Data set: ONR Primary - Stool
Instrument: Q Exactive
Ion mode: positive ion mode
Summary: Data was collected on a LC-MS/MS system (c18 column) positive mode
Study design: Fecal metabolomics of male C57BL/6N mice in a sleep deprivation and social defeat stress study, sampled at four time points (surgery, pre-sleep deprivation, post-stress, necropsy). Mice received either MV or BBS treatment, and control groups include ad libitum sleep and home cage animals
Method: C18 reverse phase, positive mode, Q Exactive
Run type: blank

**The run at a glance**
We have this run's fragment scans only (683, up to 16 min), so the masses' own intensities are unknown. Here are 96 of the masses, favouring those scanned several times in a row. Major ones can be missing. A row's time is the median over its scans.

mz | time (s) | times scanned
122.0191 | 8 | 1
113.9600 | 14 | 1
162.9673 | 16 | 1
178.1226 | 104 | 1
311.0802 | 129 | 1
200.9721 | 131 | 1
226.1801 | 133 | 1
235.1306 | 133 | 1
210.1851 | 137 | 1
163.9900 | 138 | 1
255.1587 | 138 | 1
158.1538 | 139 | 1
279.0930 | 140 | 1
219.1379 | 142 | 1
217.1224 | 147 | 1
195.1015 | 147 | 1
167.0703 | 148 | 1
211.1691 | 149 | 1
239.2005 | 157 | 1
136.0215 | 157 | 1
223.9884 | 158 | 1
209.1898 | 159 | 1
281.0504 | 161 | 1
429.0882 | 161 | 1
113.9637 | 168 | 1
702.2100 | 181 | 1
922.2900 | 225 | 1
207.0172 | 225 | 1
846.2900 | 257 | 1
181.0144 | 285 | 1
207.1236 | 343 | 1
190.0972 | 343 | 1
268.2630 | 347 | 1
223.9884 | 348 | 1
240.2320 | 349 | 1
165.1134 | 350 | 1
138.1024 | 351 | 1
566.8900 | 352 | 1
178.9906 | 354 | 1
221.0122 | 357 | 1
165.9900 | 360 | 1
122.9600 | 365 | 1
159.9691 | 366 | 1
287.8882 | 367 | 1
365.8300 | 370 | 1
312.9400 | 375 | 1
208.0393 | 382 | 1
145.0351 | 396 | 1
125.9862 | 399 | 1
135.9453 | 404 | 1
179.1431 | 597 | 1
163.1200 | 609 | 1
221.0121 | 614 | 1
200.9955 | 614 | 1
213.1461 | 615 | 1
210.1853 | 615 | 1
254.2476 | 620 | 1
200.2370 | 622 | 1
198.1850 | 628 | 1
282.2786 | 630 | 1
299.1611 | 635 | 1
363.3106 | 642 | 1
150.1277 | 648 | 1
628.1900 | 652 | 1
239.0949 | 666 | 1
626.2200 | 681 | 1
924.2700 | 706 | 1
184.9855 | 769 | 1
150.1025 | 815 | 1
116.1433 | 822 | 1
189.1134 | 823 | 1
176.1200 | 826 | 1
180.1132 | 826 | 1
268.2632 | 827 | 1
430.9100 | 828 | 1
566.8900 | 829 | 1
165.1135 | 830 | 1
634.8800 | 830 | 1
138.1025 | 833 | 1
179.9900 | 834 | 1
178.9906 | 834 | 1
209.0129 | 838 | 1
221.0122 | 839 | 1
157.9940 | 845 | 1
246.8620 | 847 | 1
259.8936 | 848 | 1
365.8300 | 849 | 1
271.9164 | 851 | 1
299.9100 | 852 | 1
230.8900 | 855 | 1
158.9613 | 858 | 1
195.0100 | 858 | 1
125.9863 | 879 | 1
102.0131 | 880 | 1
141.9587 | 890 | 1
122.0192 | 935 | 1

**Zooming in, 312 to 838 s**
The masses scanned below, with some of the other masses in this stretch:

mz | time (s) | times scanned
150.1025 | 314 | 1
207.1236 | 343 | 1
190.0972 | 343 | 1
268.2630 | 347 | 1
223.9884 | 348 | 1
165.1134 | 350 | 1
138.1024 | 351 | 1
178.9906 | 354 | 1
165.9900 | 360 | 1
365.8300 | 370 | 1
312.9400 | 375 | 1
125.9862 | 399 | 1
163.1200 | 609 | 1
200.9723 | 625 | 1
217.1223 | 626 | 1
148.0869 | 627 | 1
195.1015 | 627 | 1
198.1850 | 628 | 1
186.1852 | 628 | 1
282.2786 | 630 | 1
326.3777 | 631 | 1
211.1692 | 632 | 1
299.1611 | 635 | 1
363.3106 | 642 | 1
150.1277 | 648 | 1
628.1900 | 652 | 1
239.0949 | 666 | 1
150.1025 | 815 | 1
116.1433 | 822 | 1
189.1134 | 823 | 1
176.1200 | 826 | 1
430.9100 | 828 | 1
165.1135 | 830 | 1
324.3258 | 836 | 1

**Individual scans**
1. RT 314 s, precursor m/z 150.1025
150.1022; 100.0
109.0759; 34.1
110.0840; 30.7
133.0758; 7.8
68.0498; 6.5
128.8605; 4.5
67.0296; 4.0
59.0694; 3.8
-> The ion is C8H12N3+.
Peak assignments:
- 150.1022 C8H12N3+ (precursor)
- 133.0758 C8H9N2+ (NH3 lost)
- 109.0759 C6H9N2+ (C2H3N lost)
- 68.0498 C4H6N+ (C4H6N2 lost)
- 67.0296 C3H3N2+ (C5H9N lost)

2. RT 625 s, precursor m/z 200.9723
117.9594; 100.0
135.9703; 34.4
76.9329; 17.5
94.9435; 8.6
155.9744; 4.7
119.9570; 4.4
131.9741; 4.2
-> Reads as inorganic or metal-containing ion.

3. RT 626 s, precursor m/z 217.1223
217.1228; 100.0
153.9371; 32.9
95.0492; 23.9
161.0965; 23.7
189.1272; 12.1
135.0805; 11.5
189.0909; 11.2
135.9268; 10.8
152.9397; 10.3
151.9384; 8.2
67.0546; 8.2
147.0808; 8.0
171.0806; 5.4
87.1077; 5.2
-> The ion is C14H17O2+.
Peak assignments:
- 217.1228 C14H17O2+ (precursor)
- 189.1272 C13H17O+ (CO lost)
- 189.0909 C12H13O2+ (C2H4 lost)
- 171.0806 C12H11O+ (C2H6O lost)
- 161.0965 C11H13O+ (C3H4O lost)
- 147.0808 C10H11O+ (C4H6O lost)
- 135.0805 C9H11O+ (C5H6O lost)
- 95.0492 C6H7O+
- 67.0546 C5H7+

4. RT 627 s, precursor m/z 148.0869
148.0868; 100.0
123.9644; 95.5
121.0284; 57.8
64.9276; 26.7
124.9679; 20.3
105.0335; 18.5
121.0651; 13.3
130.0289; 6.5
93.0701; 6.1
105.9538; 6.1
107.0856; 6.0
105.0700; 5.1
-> Ion formula probably C8H10N3+. This scan alone may not settle the call. Much of the strong signal is not assigned to this ion.

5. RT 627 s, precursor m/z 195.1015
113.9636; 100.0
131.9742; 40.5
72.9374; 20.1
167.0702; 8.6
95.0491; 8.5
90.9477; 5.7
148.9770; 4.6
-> Ion formula probably C11H15O3+. Much of the strong signal is not assigned to this ion.

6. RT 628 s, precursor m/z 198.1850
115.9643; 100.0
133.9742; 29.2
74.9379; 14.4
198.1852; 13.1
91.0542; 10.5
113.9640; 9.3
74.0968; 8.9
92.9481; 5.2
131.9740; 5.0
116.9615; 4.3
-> Ion formula probably C12H24NO+. This scan alone may not settle the call. Much of the strong signal is not assigned to this ion.

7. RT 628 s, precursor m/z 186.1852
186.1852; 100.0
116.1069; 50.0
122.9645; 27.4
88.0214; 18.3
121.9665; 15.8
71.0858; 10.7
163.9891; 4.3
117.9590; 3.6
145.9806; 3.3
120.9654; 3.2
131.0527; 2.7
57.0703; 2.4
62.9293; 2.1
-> C11H24NO+; most likely C11H23NO as [M+H]+. No structure assigned.

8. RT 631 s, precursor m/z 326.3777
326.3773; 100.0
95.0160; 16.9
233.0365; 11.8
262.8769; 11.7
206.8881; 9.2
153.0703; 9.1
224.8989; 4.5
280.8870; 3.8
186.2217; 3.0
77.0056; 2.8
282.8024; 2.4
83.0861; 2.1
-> Ion formula probably C22H48N+.

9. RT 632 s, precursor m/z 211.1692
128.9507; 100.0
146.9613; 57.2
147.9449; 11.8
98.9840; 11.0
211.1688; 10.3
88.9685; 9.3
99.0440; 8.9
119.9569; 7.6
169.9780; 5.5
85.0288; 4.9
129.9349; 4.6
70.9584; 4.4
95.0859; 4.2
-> The ion is C13H23O2+. This scan alone may not settle the call. Much of the strong signal is not assigned to this ion.

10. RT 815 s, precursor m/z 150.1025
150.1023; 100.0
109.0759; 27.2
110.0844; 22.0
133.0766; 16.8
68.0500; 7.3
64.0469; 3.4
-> The ion is C8H12N3+.
Peak assignments:
- 150.1023 C8H12N3+ (precursor)
- 133.0766 C8H9N2+ (NH3 lost)
- 109.0759 C6H9N2+ (C2H3N lost)
- 68.0500 C4H6N+ (C4H6N2 lost)

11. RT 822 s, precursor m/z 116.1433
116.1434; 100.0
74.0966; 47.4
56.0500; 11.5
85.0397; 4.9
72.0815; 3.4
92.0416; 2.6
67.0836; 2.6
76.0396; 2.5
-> C7H18N+; most likely C7H17N as [M+H]+. No structure assigned.
Peak assignments:
- 116.1434 C7H18N+ (precursor)
- 74.0966 C4H12N+ (C3H6 lost)
- 72.0815 C4H10N+ (C3H8 lost)
Structure candidates for C7H17N [M+H]+, most likely first:
- Heptylamine, CCCCCCCN: 8%
- N-methyl-N-propan-2-ylpropan-2-amine, CC(C)N(C)C(C)C: 5%
- Butylisopropylamine, CCCCNC(C)C: 4%
- not listed: 83%

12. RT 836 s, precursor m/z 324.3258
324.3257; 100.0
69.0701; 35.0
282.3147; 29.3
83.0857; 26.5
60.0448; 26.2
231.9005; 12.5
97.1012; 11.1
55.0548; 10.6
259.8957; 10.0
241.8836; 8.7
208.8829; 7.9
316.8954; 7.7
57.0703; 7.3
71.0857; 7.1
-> The ion is C21H42NO+.
Peak assignments:
- 324.3257 C21H42NO+ (precursor)
- 282.3147 C19H40N+ (C2H2O lost)
- 97.1012 C7H13+
- 83.0857 C6H11+
- 71.0857 C5H11+
- 69.0701 C5H9+
- 60.0448 C2H6NO+
- 57.0703 C4H9+
- 55.0548 C4H7+

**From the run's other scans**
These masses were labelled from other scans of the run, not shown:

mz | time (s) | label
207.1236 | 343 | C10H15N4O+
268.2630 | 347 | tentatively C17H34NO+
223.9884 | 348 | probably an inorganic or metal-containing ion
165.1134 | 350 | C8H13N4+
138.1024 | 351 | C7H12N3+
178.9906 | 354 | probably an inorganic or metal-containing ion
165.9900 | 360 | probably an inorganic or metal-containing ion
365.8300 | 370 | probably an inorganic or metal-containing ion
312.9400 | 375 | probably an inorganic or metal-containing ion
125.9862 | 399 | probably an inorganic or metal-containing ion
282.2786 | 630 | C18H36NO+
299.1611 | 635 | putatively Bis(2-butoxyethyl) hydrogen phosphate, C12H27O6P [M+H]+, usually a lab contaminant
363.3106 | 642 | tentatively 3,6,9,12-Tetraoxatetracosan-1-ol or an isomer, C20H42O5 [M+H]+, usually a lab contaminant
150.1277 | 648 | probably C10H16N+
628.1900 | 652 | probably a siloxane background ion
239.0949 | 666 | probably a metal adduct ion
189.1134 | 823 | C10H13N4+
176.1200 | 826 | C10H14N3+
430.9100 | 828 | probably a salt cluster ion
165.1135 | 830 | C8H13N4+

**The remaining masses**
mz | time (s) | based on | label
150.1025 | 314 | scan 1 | C8H12N3+
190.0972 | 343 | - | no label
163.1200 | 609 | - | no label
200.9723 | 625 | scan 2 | probably an inorganic or metal-containing ion
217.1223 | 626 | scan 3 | C14H17O2+
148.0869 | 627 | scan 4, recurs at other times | tentatively C8H10N3+ (the spectrum may be mixed) (perhaps background, or a peak's tail)
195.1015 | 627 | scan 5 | tentatively C11H15O3+ (the spectrum may be mixed)
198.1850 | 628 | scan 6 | tentatively C12H24NO+ (the spectrum may be mixed)
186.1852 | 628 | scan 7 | probably C11H23NO [M+H]+
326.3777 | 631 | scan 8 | tentatively C22H48N+
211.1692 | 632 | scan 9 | probably C13H23O2+ (the spectrum may be mixed)
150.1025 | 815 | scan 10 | C8H12N3+
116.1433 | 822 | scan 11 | probably C7H17N [M+H]+
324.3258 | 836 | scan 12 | C21H42NO+